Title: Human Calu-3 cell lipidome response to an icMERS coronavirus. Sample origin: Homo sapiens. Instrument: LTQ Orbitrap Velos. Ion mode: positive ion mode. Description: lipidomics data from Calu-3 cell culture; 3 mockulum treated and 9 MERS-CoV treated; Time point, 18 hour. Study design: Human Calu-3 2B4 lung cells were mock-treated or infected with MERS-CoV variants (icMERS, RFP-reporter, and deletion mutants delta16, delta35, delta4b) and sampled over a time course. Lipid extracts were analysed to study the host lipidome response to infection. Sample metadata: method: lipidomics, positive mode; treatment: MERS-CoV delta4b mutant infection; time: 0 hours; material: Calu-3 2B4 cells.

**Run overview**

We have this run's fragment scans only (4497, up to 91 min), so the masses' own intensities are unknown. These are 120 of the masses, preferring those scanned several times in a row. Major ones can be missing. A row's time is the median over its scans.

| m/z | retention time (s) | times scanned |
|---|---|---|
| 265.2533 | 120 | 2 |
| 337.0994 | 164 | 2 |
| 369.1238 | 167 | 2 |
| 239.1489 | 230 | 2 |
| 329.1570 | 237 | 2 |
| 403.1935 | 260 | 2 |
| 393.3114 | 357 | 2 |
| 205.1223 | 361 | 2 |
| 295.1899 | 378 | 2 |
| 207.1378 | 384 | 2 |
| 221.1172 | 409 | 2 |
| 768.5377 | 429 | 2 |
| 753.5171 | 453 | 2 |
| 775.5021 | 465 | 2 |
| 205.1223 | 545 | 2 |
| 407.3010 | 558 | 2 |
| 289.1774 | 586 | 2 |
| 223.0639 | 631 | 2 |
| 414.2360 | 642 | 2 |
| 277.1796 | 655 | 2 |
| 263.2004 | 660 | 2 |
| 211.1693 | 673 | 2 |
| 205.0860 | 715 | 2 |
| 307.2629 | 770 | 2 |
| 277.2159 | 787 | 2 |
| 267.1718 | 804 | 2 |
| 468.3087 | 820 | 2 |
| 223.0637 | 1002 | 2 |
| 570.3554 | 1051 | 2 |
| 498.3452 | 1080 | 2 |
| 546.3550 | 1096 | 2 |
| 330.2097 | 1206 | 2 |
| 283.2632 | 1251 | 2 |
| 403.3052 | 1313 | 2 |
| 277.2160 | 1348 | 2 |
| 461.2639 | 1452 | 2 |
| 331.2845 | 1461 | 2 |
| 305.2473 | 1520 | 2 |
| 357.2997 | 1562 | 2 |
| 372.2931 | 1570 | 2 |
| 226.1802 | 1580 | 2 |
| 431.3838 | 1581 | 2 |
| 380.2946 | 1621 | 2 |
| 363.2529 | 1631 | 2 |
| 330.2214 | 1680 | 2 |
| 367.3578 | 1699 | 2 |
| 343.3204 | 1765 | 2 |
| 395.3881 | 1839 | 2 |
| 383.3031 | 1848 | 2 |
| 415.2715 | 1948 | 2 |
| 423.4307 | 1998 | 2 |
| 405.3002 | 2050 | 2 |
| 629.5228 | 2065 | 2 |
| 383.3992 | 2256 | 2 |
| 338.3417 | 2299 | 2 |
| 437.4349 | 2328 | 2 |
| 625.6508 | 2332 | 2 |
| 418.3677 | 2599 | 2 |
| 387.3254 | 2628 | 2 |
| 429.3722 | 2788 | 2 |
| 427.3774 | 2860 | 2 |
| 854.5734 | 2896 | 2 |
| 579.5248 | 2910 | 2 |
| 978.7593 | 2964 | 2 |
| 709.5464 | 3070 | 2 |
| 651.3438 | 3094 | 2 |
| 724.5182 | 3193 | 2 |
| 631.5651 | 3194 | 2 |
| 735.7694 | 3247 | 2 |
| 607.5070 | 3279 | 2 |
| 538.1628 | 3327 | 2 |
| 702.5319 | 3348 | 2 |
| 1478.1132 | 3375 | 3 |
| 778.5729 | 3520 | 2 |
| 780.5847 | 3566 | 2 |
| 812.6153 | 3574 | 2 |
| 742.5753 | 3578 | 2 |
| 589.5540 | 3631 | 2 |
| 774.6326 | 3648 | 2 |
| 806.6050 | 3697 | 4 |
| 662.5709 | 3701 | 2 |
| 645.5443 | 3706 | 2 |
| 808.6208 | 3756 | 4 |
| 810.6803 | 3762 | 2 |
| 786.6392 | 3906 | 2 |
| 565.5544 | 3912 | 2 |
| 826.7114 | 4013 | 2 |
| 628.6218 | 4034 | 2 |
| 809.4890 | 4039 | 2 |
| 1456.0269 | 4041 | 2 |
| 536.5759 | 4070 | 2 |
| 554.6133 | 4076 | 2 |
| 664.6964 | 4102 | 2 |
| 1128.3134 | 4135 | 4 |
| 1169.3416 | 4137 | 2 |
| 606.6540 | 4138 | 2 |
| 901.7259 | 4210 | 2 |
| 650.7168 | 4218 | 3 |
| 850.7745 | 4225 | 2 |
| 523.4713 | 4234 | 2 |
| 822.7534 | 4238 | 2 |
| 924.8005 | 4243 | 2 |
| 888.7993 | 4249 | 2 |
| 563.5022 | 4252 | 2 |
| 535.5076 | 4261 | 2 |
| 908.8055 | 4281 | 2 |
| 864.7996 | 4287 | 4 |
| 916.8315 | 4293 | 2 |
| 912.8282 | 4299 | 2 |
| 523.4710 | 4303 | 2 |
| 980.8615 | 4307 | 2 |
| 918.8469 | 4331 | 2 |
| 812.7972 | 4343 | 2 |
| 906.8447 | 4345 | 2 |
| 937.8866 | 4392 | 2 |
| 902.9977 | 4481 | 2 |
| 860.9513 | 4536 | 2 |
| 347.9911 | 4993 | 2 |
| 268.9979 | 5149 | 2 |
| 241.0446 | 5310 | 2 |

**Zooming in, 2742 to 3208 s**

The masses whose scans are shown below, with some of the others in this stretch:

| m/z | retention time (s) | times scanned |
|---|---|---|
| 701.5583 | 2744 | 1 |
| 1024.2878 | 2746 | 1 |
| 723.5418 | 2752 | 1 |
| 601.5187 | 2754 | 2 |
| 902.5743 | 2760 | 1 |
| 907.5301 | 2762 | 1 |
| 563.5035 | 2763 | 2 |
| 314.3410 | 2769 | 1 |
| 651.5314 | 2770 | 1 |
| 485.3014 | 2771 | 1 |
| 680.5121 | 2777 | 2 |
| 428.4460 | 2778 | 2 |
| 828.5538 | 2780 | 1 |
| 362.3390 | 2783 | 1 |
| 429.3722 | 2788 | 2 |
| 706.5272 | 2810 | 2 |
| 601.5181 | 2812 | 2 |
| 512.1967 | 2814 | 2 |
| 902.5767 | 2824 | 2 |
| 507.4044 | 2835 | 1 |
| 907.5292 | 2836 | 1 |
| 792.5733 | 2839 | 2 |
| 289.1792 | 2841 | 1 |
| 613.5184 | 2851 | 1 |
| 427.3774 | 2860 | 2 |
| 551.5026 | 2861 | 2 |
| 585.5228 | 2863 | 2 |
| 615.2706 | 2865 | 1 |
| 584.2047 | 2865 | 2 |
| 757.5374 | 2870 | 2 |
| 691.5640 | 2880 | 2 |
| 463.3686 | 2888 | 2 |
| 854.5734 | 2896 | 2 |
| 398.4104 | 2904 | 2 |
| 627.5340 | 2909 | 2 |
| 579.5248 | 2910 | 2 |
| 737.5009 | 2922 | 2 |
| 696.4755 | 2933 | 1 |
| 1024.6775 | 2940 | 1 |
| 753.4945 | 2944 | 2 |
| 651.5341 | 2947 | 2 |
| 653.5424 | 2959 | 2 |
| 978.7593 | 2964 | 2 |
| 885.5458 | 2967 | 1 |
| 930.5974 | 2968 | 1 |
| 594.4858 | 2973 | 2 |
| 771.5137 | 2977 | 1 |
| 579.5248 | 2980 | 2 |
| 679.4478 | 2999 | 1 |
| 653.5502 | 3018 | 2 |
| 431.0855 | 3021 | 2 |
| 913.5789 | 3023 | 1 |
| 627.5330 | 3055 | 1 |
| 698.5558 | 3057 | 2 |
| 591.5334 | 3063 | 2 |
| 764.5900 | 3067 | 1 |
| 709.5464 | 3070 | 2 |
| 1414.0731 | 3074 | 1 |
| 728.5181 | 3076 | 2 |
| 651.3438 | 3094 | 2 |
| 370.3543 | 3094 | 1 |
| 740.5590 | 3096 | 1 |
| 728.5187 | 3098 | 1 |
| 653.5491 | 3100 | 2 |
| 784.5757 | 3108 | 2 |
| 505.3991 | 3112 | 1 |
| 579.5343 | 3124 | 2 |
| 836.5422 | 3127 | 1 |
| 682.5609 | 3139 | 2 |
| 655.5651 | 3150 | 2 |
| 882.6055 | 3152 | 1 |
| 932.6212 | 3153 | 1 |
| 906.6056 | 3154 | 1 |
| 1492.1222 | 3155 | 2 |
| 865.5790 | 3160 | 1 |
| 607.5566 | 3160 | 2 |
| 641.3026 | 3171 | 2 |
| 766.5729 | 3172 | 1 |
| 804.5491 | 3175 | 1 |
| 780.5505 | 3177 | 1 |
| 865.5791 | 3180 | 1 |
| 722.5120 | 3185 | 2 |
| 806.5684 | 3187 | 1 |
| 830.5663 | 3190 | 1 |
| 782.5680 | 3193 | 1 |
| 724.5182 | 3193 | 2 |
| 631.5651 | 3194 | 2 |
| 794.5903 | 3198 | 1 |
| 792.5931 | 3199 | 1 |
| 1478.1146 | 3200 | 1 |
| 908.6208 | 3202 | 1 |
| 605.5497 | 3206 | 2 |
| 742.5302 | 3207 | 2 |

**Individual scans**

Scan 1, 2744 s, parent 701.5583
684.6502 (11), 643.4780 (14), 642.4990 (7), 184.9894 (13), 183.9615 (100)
Best ion formula, uncertain: C39H78N2O6P+. A better scan would help confirm this. Some main peaks are unassigned, so the spectrum may be mixed.

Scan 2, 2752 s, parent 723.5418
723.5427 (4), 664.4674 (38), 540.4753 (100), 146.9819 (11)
Tentatively the lipid SM 34:2;O2 (C39H77N2O6P, [M+Na]+).
Peaks:
- m/z 723.5427 C39H77N2NaO6P+ (precursor)
- m/z 664.4674 C36H68NNaO6P+
- m/z 146.9819 C2H5NaO4P+

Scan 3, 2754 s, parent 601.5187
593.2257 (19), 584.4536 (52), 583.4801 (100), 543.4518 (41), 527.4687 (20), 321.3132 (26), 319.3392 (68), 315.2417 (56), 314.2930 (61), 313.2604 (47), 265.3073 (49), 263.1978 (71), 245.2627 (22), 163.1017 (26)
Best ion formula, uncertain: C39H69O4+. A better scan would help confirm this. Some main peaks are unassigned, so the spectrum may be mixed.

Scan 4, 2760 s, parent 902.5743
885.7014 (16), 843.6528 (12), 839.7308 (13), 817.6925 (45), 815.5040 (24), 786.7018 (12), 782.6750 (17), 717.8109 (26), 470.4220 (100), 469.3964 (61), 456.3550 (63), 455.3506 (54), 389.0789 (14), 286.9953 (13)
Best ion formula, uncertain: C47H85NO13P+.
Peaks:
- m/z 815.5040 C43H76O12P+
- m/z 470.4220 C28H56NO4+
- m/z 389.0789 C19H18O7P+
- m/z 286.9953 C10H8O8P+

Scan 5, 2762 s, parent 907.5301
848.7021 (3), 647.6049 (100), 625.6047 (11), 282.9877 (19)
The ion is C47H81NaO13P+. A better scan would help confirm this.

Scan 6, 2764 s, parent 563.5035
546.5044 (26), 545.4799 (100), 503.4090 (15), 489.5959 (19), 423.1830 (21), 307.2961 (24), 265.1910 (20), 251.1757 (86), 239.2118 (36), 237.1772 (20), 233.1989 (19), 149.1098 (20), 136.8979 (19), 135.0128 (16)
The ion is C36H67O4+. A better scan would help confirm this. Some main peaks are unassigned, so the spectrum may be mixed.

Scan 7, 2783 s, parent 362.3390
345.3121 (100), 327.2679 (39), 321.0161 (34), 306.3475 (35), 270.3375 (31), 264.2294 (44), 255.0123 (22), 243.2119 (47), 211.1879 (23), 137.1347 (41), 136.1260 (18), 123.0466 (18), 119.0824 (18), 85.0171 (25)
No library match. No formula scored well. Losses from the precursor: NH3 to 345.3121.

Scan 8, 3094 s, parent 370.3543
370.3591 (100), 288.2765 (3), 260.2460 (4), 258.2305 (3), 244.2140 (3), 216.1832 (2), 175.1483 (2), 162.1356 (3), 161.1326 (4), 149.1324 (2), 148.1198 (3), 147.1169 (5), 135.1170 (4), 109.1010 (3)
The ion is C27H45+. What was isolated is the M+1 isotope of that ion.

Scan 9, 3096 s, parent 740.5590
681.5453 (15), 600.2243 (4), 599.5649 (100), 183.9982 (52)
Best ion formula, uncertain: C42H79NO7P+. A better scan would help confirm this.
Peaks:
- m/z 681.5453 C40H76NO5P+•
- m/z 599.5649 C40H73NO2+•

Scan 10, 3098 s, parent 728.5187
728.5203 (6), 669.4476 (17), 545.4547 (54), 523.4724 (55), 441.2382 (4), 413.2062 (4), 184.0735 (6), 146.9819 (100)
C38H76NNaO8P+; most likely C38H76NO8P as [M+Na]+. No structure assigned.
Peaks:
- m/z 728.5203 C38H76NNaO8P+ (precursor)
- m/z 669.4476 C35H67NaO8P+
- m/z 523.4724 C33H63O4+
- m/z 413.2062 C19H35NaO6P+
- m/z 146.9819 C2H5NaO4P+

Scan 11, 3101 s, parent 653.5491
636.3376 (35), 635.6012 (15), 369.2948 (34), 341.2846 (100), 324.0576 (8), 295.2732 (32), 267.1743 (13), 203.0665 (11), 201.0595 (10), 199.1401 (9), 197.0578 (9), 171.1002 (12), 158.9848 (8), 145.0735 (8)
The ion is C43H73O4+. A better scan would help confirm this.

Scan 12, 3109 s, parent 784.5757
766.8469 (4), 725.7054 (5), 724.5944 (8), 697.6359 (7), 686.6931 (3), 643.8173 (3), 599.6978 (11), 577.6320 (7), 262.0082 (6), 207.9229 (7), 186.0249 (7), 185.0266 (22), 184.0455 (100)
Best ion formula, uncertain: C44H81NO8P+. What was isolated is the M+2 isotope of that ion.

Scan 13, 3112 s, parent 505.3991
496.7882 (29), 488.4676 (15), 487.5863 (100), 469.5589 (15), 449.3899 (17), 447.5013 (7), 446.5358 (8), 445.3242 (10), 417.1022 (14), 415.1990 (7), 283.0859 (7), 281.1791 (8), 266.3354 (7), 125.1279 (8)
Likely siloxane background ion. A better scan would help confirm this.

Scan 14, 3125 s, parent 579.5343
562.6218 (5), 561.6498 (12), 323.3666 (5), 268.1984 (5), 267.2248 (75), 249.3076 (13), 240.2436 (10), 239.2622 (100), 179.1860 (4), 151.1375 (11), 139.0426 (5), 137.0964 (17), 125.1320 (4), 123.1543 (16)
The ion is C37H71O4+. A better scan would help confirm this.

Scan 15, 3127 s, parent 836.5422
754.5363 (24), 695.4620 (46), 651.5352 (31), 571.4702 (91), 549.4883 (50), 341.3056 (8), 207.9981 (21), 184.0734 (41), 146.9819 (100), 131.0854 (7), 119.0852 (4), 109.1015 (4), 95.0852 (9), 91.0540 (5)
Best ion formula, uncertain: C46H79NO10P+.
Peaks:
- m/z 754.5363 C42H77NO8P+
- m/z 695.4620 C39H68O8P+
- m/z 651.5352 C43H71O4+
- m/z 571.4702 C37H63O4+
- m/z 549.4883 C35H65O4+
- m/z 341.3056 C21H41O3+
- m/z 184.0734 C5H15NO4P+
- m/z 131.0854 C10H11+
- m/z 119.0852 C9H11+
- m/z 109.1015 C8H13+
- m/z 95.0852 C7H11+
- m/z 91.0540 C7H7+

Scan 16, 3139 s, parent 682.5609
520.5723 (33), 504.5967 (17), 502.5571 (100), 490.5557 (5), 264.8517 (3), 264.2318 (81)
Likely inorganic or metal-containing ion.

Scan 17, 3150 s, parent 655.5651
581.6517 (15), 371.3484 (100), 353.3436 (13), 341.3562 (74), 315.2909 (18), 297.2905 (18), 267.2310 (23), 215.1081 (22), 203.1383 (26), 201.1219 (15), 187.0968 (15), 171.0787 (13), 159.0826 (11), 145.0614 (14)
Best ion formula, uncertain: C43H75O4+. A better scan would help confirm this.

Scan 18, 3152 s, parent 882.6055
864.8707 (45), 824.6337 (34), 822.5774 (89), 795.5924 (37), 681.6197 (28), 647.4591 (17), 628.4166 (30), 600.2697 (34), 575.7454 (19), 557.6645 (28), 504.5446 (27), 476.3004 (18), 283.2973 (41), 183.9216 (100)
Best ion formula, uncertain: C45H89NO13P+. Another ion of the same compound would help confirm this.

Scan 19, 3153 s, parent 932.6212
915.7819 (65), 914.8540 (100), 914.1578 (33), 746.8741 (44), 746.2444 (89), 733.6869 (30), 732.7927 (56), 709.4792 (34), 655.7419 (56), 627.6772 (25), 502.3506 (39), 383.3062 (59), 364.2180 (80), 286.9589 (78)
Best ion formula, uncertain: C49H91NO13P+. Some main peaks are unassigned, so the spectrum may be mixed.

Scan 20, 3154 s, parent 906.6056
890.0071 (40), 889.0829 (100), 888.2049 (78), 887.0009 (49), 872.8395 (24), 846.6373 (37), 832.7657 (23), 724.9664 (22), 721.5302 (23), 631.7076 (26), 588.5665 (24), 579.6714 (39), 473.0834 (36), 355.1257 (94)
Best ion formula, uncertain: C47H89NO13P+. A better scan would help confirm this. Some main peaks are unassigned, so the spectrum may be mixed.

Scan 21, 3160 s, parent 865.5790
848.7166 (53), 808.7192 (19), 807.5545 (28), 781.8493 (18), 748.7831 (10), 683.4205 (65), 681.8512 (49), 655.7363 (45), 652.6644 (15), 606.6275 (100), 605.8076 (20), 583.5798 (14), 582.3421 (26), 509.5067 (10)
Best ion formula, uncertain: C45H86O13P+. Another ion of the same compound would help confirm this. Some main peaks are unassigned, so the spectrum may be mixed.

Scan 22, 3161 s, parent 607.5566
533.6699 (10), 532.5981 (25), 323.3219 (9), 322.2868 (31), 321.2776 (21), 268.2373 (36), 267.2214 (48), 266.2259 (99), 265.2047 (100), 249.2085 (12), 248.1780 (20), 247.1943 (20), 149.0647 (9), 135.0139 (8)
Best ion formula, uncertain: C39H73O4+. What was isolated is the M+2 isotope of that ion.

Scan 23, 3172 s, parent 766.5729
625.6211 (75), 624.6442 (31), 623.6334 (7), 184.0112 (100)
Best ion formula, uncertain: C44H81NO7P+. A better scan would help confirm this. Some main peaks are unassigned, so the spectrum may be mixed.

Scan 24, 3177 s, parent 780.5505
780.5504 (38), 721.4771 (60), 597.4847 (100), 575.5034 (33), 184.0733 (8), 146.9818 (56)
C42H80NNaO8P+; most likely C42H80NO8P as [M+Na]+. No structure assigned.
Peaks:
- m/z 780.5504 C42H80NNaO8P+ (precursor)
- m/z 721.4771 C39H71NaO8P+
- m/z 146.9818 C2H5NaO4P+

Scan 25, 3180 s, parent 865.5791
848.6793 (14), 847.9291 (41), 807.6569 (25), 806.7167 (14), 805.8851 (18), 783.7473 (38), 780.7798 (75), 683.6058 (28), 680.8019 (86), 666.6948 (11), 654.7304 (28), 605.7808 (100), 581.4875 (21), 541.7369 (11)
Best ion formula, uncertain: C45H86O13P+. Another ion of the same compound would help confirm this. Some main peaks are unassigned, so the spectrum may be mixed.

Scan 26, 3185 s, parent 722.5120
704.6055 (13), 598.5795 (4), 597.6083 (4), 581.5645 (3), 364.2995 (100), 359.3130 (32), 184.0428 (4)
The ion is C41H73NO7P+. A better scan would help confirm this.
Peaks:
- m/z 364.2995 C26H38N+

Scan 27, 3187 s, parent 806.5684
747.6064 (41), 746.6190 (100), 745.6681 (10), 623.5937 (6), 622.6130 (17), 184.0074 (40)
Best ion formula, uncertain: C46H81NO8P+. Some main peaks are unassigned, so the spectrum may be mixed.

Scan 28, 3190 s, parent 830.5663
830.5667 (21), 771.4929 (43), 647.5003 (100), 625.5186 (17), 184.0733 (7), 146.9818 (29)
C46H82NNaO8P+; most likely C46H82NO8P as [M+Na]+. No structure assigned.
Peaks:
- m/z 830.5667 C46H82NNaO8P+ (precursor)
- m/z 771.4929 C43H73NaO8P+
- m/z 146.9818 C2H5NaO4P+

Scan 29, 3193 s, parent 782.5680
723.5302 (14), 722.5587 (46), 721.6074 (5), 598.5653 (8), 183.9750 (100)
Best ion formula, uncertain: C44H81NO8P+. A better scan would help confirm this.

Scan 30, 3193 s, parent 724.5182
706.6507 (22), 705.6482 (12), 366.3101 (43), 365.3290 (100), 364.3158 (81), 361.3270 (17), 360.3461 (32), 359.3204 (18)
Best ion formula, uncertain: C41H73NO7P+. What was isolated is the M+2 isotope of that ion.

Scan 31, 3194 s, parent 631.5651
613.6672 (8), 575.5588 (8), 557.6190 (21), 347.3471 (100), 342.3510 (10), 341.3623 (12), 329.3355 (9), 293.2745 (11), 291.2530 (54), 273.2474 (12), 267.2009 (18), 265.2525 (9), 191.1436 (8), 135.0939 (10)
Best ion formula, uncertain: C41H75O4+. Some main peaks are unassigned, so the spectrum may be mixed.

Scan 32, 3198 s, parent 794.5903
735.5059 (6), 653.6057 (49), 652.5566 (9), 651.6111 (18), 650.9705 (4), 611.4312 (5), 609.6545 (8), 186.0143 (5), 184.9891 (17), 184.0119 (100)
Best ion formula, uncertain: C42H85NO10P+. A better scan would help confirm this.

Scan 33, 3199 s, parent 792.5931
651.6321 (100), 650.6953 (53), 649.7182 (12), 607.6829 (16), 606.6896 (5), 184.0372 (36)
Best ion formula, uncertain: C46H83NO7P+. A better scan would help confirm this.
Peaks:
- m/z 651.6321 C45H81NO+•
- m/z 184.0372 C4H11NO5P+

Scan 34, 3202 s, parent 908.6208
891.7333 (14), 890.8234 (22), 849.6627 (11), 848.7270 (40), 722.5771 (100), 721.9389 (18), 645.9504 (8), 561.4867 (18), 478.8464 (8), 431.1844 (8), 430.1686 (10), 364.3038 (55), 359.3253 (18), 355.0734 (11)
Best ion formula, uncertain: C47H91NO13P+. A better scan would help confirm this.

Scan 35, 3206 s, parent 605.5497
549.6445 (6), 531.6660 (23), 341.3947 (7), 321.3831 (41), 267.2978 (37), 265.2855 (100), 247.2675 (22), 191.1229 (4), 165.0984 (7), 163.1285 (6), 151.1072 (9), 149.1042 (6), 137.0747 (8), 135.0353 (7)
The ion is C39H73O4+. A better scan would help confirm this. Some main peaks are unassigned, so the spectrum may be mixed.

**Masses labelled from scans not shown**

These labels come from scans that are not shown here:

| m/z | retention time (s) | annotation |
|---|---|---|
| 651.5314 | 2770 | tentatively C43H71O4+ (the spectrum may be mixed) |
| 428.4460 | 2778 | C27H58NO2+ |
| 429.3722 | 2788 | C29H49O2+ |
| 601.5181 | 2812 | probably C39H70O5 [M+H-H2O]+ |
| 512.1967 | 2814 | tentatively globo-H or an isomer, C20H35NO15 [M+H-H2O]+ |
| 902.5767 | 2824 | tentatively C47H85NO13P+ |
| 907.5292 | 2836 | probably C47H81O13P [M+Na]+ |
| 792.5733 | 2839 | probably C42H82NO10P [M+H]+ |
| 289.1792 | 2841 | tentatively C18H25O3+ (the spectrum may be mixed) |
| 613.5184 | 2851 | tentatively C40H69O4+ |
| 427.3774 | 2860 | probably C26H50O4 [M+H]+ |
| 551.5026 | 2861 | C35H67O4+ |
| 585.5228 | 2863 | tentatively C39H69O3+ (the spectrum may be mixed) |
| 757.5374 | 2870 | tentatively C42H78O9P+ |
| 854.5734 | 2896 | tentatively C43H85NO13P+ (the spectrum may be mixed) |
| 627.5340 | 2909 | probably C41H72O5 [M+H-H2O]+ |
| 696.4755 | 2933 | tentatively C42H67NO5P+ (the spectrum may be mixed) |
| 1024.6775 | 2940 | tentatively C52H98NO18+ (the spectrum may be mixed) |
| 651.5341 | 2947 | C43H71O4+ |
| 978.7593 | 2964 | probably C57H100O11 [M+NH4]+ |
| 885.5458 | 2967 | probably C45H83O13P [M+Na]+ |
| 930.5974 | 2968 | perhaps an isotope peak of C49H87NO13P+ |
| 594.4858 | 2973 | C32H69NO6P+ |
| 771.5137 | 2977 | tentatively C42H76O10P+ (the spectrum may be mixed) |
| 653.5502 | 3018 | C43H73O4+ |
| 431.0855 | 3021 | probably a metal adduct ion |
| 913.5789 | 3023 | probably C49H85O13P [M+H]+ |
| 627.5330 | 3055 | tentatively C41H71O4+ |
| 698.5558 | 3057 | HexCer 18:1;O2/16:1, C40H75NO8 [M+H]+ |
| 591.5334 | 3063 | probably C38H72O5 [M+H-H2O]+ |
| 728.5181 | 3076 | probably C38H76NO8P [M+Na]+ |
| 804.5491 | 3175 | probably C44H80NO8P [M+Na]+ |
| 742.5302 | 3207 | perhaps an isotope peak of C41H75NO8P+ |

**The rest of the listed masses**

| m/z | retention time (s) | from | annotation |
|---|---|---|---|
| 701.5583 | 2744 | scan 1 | tentatively C39H78N2O6P+ (the spectrum may be mixed) |
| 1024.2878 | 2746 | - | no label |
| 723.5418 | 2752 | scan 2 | tentatively SM 34:2;O2, C39H77N2O6P [M+Na]+ |
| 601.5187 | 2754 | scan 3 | tentatively C39H69O4+ (the spectrum may be mixed) |
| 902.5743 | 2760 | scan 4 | tentatively C47H85NO13P+ |
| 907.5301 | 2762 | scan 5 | probably C47H81NaO13P+ |
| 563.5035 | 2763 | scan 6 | probably C36H67O4+ (the spectrum may be mixed) |
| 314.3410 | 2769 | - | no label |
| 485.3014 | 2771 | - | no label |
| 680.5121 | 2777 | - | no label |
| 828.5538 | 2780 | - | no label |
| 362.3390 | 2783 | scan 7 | no label |
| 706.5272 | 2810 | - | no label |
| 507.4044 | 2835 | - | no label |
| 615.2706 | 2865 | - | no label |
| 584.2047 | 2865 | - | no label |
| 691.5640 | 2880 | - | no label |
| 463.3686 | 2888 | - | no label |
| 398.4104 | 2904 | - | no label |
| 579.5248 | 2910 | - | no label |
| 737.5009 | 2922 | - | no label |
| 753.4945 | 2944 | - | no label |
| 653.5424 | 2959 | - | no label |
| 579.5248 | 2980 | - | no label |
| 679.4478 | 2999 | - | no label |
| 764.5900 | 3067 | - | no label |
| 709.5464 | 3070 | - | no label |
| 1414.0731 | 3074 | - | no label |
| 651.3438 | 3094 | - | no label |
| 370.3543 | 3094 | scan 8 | perhaps an isotope peak of C27H45+ |
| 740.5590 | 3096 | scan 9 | tentatively C42H79NO7P+ |
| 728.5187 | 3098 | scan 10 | probably C38H76NO8P [M+Na]+ |
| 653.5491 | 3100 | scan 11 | probably C43H73O4+ |
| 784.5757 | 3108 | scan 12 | perhaps an isotope peak of C44H81NO8P+ |
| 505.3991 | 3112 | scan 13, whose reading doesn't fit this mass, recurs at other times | no label (perhaps background, or a peak's tail) |
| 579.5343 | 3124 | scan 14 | probably C37H71O4+ |
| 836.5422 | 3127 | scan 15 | tentatively C46H79NO10P+ |
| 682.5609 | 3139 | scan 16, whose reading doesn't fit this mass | no label |
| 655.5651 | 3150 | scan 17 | tentatively C43H75O4+ |
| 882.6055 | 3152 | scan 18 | tentatively C45H89NO13P+ |
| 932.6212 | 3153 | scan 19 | tentatively C49H91NO13P+ (the spectrum may be mixed) |
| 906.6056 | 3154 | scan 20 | tentatively C47H89NO13P+ (the spectrum may be mixed) |
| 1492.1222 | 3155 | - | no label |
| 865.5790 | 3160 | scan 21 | tentatively C45H86O13P+ (the spectrum may be mixed) |
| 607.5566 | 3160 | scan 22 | perhaps an isotope peak of C39H73O4+ |
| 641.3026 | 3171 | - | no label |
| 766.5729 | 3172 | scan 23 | tentatively C44H81NO7P+ (the spectrum may be mixed) |
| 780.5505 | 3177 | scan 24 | probably C42H80NO8P [M+Na]+ |
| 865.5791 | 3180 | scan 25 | tentatively C45H86O13P+ (the spectrum may be mixed) |
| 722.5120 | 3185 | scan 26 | probably C41H73NO7P+ |
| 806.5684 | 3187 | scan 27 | tentatively C46H81NO8P+ (the spectrum may be mixed) |
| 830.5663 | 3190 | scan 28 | probably C46H82NO8P [M+Na]+ |
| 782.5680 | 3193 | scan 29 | tentatively C44H81NO8P+ |
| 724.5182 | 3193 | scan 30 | perhaps an isotope peak of C41H73NO7P+ |
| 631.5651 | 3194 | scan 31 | tentatively C41H75O4+ (the spectrum may be mixed) |
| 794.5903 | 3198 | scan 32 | tentatively C42H85NO10P+ |
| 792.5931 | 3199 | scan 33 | tentatively C46H83NO7P+ |
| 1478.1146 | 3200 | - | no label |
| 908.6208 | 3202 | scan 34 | tentatively C47H91NO13P+ |
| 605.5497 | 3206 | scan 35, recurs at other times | probably C39H73O4+ (the spectrum may be mixed) (perhaps background, or a peak's tail) |